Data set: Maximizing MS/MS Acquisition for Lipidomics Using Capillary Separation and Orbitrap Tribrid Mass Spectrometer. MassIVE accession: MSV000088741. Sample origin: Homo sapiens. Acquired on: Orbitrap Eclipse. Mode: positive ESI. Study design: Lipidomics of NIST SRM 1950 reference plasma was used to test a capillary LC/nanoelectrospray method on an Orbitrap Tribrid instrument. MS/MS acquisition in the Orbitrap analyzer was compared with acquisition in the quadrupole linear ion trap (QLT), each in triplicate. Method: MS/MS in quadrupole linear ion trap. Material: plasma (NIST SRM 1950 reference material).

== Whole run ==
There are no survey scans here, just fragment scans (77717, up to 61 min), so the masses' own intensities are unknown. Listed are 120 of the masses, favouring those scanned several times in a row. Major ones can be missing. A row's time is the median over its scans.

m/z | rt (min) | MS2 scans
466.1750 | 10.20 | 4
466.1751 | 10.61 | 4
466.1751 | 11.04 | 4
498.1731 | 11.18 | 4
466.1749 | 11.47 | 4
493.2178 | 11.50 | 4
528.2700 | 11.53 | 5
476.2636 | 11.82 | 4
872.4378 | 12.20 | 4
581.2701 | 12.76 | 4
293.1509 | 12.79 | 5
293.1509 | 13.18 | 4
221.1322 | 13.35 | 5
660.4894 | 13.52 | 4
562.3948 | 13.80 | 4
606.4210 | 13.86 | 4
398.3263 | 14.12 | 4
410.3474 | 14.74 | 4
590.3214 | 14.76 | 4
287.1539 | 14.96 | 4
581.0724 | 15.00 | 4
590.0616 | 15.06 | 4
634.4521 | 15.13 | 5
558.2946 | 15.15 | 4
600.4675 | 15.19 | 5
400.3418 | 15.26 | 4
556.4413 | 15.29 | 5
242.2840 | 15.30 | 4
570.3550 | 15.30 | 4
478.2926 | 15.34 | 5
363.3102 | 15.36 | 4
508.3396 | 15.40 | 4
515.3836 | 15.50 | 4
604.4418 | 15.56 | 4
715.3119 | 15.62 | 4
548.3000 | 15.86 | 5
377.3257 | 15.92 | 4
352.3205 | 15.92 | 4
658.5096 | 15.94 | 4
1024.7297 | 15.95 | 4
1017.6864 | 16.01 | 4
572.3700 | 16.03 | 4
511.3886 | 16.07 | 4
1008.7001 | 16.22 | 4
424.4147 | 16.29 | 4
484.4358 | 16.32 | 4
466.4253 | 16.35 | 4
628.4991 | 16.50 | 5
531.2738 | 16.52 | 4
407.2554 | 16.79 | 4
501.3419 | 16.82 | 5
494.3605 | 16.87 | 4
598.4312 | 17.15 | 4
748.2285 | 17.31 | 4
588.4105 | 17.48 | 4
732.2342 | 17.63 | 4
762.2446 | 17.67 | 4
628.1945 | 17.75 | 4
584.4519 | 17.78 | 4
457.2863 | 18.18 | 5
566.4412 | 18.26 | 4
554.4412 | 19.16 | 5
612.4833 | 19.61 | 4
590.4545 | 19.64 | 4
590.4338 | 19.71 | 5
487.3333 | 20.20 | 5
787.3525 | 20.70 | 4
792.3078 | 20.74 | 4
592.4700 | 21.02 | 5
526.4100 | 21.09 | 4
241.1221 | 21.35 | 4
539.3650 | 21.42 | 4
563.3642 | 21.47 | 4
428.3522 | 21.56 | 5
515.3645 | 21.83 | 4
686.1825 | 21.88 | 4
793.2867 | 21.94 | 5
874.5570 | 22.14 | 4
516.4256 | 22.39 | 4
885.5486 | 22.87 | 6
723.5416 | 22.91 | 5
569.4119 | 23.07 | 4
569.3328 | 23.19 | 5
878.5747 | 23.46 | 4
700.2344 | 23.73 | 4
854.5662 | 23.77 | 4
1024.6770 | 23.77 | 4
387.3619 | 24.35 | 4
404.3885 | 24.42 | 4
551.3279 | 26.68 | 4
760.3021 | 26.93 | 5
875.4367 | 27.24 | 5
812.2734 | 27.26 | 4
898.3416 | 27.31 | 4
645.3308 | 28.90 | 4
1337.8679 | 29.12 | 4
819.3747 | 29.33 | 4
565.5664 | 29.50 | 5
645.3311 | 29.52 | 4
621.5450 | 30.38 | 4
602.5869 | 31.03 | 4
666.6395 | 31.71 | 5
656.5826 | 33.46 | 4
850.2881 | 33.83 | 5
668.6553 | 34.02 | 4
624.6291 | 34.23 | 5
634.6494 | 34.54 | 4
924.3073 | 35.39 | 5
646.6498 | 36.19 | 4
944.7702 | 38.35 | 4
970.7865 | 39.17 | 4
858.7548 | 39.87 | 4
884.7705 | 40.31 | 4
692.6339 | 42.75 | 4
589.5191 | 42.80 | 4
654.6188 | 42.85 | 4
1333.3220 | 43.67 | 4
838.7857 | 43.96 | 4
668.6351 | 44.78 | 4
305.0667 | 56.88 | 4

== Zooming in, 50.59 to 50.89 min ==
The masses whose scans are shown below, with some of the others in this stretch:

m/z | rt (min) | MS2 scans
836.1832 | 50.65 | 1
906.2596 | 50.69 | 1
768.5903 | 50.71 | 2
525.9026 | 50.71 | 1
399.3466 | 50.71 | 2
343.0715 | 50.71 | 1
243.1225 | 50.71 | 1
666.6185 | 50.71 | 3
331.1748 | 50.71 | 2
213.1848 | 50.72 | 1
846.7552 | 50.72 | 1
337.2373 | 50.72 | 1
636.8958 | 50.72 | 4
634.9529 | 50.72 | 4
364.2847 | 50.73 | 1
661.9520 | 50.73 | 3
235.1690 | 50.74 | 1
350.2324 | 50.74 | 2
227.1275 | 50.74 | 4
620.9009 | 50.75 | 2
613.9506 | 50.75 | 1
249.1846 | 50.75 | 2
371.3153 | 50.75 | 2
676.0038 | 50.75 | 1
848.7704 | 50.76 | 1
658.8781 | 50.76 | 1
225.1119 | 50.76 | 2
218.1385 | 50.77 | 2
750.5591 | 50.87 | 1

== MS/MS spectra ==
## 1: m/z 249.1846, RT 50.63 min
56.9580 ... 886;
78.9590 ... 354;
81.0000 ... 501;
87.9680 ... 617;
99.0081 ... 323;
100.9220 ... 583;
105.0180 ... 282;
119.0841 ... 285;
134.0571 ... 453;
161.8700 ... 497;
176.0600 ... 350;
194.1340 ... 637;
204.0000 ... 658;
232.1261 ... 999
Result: Formula: undetermined. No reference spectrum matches.

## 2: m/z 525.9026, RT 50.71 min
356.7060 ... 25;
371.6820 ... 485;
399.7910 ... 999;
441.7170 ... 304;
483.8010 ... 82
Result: Likely inorganic or metal-containing ion.

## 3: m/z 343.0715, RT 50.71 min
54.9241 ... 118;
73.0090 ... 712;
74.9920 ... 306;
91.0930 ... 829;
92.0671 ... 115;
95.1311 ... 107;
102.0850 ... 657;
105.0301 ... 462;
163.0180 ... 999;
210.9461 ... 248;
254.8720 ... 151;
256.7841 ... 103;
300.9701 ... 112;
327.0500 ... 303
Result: Formula: undetermined. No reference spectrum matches.

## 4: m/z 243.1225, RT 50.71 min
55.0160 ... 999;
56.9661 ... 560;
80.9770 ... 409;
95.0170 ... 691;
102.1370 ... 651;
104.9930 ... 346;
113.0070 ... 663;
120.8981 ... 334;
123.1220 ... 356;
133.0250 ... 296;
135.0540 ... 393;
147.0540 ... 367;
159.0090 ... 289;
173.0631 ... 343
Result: Best ion formula, uncertain: C12H19O5+. Another ion of the same compound would help confirm this. Much of the strong signal is not assigned to this ion.

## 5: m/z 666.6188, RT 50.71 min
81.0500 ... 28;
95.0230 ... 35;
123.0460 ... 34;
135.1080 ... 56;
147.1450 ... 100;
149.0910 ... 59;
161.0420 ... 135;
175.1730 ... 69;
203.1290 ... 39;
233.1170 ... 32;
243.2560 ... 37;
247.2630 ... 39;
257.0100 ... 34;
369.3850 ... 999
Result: Composition C45H80NO2+; not identified further. This scan alone may not settle the call. Much of the strong signal is not assigned to this ion.

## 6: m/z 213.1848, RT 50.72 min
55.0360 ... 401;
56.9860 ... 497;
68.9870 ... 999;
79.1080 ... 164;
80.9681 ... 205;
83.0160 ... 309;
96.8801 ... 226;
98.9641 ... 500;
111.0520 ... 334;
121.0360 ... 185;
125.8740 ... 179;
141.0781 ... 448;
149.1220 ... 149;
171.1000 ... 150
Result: Formula: undetermined. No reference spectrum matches.

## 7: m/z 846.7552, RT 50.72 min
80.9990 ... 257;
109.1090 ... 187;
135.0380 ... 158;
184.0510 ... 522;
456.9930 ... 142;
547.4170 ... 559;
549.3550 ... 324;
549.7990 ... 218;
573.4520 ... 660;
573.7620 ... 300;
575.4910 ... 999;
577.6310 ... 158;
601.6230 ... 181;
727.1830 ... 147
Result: Best ion formula, uncertain: C53H100NO6+. Much of the strong signal is not assigned to this ion.

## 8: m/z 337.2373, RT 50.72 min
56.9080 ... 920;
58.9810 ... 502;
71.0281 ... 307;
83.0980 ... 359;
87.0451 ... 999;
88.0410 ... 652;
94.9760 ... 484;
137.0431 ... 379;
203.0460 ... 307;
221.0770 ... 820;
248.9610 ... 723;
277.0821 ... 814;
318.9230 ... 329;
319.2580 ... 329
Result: Best ion formula, uncertain: C20H33O4+. Much of the strong signal is not assigned to this ion.

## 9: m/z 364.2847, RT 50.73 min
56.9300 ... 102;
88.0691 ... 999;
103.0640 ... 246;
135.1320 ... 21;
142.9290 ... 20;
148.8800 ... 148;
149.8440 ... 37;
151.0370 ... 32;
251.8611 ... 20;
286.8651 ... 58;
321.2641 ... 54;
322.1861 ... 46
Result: Best ion formula, uncertain: C22H38NO3+. Much of the strong signal is not assigned to this ion.

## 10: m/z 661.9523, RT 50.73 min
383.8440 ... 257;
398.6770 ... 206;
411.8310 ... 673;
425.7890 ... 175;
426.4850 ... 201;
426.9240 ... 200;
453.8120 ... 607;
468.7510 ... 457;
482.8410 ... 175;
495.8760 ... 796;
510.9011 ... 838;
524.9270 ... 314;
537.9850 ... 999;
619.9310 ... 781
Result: Likely inorganic or metal-containing ion.

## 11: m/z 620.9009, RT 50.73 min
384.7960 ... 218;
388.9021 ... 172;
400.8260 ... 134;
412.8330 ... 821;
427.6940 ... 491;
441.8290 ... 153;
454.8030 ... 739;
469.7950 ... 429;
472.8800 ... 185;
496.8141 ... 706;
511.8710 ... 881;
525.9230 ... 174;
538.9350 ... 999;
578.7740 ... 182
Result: Likely inorganic or metal-containing ion.

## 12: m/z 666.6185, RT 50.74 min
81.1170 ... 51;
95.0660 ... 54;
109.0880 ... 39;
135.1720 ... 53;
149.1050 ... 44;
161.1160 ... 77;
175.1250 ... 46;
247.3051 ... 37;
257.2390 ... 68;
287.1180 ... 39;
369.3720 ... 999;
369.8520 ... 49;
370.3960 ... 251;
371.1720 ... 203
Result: Likely formula C45H76O2 ([M+NH4]+, ion C45H80NO2+). Class: Steroids and steroid derivatives. This scan alone may not settle the call.
Annotated peaks:
- 369.3720 C24H49O2+

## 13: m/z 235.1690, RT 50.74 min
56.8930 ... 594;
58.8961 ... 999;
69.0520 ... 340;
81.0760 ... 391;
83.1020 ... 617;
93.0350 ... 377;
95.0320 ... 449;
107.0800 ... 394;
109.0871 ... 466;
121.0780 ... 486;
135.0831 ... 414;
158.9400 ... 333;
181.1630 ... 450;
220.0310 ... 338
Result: Formula: undetermined. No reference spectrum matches.

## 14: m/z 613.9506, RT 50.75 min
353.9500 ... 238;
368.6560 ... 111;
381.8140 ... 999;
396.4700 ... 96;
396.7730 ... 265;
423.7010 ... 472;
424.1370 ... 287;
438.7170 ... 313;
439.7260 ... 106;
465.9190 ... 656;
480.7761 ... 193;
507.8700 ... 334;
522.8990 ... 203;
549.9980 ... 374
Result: Likely inorganic or metal-containing ion.

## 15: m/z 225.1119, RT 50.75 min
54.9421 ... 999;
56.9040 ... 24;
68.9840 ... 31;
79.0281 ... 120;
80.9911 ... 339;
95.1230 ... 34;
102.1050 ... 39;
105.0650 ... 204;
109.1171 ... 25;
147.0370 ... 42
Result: Composition C12H17O4+; not identified further. This scan alone may not settle the call. Much of the strong signal is not assigned to this ion.

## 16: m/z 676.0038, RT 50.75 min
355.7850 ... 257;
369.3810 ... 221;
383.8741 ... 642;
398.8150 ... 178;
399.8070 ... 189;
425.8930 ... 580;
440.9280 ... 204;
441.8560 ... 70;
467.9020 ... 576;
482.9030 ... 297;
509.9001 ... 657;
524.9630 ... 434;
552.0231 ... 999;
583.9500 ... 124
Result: Likely inorganic or metal-containing ion.

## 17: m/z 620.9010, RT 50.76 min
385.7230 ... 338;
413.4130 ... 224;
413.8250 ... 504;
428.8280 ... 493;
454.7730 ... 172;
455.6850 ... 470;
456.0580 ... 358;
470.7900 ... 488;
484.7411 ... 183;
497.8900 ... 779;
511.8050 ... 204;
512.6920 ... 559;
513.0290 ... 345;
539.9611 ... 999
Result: Likely inorganic or metal-containing ion.

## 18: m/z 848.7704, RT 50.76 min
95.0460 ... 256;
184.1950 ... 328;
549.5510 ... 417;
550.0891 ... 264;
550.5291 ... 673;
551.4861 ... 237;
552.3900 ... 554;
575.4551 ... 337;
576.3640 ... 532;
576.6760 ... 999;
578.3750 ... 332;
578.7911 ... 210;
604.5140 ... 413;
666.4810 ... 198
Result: Best ion formula, uncertain: C53H102NO6+. Much of the strong signal is not assigned to this ion.

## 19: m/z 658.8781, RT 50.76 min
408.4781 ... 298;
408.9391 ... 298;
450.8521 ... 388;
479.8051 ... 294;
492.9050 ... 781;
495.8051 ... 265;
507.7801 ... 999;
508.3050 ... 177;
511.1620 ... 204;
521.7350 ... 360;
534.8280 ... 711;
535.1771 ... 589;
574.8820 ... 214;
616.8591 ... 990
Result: Likely inorganic or metal-containing ion.

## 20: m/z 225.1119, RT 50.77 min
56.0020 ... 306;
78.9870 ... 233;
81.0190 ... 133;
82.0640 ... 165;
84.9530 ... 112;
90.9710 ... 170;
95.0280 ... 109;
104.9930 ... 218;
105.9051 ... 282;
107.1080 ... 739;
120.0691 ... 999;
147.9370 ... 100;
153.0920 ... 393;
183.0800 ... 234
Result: Composition C12H17O4+; not identified further. This scan alone may not settle the call. Much of the strong signal is not assigned to this ion.

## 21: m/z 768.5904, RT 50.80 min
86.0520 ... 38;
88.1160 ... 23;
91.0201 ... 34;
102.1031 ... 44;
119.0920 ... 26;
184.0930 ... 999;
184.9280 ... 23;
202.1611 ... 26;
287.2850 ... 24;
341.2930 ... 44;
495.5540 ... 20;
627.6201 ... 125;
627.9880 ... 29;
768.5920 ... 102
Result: Best ion formula, uncertain: C44H83NO7P+.

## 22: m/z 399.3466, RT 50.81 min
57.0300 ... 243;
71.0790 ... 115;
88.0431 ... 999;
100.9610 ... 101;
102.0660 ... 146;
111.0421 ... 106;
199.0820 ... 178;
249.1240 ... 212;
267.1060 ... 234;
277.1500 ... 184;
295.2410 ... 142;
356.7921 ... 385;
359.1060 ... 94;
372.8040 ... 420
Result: Best ion formula, uncertain: C24H47O4+. Much of the strong signal is not assigned to this ion.

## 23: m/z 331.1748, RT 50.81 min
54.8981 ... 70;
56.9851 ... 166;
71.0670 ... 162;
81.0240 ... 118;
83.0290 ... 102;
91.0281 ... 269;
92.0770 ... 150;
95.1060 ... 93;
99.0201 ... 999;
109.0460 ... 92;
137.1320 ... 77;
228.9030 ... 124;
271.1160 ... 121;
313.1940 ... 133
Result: Formula: undetermined. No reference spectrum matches.

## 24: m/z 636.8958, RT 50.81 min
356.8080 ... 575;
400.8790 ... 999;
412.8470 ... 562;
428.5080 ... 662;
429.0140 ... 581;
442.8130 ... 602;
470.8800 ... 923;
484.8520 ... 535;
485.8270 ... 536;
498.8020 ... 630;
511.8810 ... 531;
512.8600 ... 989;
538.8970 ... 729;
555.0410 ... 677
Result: Likely inorganic or metal-containing ion.

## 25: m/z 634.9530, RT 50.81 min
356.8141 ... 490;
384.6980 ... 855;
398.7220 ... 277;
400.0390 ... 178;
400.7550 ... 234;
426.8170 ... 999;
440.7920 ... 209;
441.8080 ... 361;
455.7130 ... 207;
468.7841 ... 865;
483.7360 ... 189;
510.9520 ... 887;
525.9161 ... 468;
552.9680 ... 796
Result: Likely inorganic or metal-containing ion.

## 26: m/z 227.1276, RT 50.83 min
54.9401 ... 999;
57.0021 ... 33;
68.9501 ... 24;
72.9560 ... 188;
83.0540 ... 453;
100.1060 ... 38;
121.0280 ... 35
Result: Composition C12H19O4+; not identified further. This scan alone may not settle the call. Much of the strong signal is not assigned to this ion.

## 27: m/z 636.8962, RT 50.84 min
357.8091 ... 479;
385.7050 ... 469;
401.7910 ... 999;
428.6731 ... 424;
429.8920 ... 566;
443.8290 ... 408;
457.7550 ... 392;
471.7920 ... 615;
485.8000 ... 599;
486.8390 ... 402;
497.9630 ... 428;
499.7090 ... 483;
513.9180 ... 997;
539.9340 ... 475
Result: Likely inorganic or metal-containing ion.

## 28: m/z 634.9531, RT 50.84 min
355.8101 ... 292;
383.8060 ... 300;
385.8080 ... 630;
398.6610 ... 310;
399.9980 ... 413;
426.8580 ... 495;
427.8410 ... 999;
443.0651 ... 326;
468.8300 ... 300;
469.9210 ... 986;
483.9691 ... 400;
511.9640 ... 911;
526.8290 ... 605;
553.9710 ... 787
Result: Likely inorganic or metal-containing ion.

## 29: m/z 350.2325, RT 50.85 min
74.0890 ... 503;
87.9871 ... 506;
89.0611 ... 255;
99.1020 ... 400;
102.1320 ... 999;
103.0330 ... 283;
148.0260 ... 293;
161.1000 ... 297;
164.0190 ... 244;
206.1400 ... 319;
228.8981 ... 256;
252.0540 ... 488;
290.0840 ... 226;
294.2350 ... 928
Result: Best ion formula, uncertain: C20H32NO4+. Much of the strong signal is not assigned to this ion.

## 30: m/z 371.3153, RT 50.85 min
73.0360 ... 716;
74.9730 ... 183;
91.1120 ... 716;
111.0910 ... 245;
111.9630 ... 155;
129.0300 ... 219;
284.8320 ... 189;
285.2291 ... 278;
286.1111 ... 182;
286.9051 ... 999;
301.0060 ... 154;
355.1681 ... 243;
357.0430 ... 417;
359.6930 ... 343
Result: Formula: undetermined. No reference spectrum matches.

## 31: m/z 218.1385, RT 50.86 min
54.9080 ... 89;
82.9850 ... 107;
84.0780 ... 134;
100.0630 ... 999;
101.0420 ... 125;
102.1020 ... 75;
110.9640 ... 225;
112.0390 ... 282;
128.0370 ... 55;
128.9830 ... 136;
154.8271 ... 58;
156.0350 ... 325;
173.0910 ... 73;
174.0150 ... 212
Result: Composition C10H20NO4+; not identified further. This scan alone may not settle the call. Much of the strong signal is not assigned to this ion.

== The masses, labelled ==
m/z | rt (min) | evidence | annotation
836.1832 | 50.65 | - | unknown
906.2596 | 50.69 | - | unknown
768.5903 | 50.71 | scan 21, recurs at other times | tentatively C44H83NO7P+ (perhaps background, or a peak's tail)
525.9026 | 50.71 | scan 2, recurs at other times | probably an inorganic or metal-containing ion (perhaps background, or a peak's tail)
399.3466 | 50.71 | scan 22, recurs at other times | tentatively C24H47O4+ (the spectrum may be mixed) (perhaps background, or a peak's tail)
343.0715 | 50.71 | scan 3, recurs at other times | unknown (perhaps background, or a peak's tail)
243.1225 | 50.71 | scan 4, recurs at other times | tentatively C12H19O5+ (the spectrum may be mixed) (perhaps background, or a peak's tail)
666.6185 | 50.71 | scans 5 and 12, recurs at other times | probably C45H76O2 [M+NH4]+ (perhaps background, or a peak's tail)
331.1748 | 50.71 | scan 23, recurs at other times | unknown (perhaps background, or a peak's tail)
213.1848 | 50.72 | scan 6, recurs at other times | unknown (perhaps background, or a peak's tail)
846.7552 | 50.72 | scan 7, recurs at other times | tentatively C53H100NO6+ (the spectrum may be mixed) (perhaps background, or a peak's tail)
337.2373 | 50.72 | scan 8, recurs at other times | tentatively C20H33O4+ (the spectrum may be mixed) (perhaps background, or a peak's tail)
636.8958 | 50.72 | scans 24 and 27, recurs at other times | probably an inorganic or metal-containing ion (perhaps background, or a peak's tail)
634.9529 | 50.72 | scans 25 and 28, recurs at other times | probably an inorganic or metal-containing ion (perhaps background, or a peak's tail)
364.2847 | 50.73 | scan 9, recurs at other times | tentatively C22H38NO3+ (the spectrum may be mixed) (perhaps background, or a peak's tail)
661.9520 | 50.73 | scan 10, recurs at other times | probably an inorganic or metal-containing ion (perhaps background, or a peak's tail)
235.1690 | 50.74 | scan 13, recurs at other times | unknown (perhaps background, or a peak's tail)
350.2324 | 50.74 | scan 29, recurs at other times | tentatively C20H32NO4+ (the spectrum may be mixed) (perhaps background, or a peak's tail)
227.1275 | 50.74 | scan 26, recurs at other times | probably C12H19O4+ (the spectrum may be mixed) (perhaps background, or a peak's tail)
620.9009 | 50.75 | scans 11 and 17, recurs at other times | probably an inorganic or metal-containing ion (perhaps background, or a peak's tail)
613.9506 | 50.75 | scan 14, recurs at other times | probably an inorganic or metal-containing ion (perhaps background, or a peak's tail)
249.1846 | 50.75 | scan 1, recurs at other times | unknown (perhaps background, or a peak's tail)
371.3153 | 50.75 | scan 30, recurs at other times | unknown (perhaps background, or a peak's tail)
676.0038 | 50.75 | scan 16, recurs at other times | probably an inorganic or metal-containing ion (perhaps background, or a peak's tail)
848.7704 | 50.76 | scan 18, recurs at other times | tentatively C53H102NO6+ (the spectrum may be mixed) (perhaps background, or a peak's tail)
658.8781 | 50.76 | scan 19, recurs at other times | probably an inorganic or metal-containing ion (perhaps background, or a peak's tail)
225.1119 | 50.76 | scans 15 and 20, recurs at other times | probably C12H17O4+ (the spectrum may be mixed) (perhaps background, or a peak's tail)
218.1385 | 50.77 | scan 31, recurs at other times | probably C10H20NO4+ (the spectrum may be mixed) (perhaps background, or a peak's tail)
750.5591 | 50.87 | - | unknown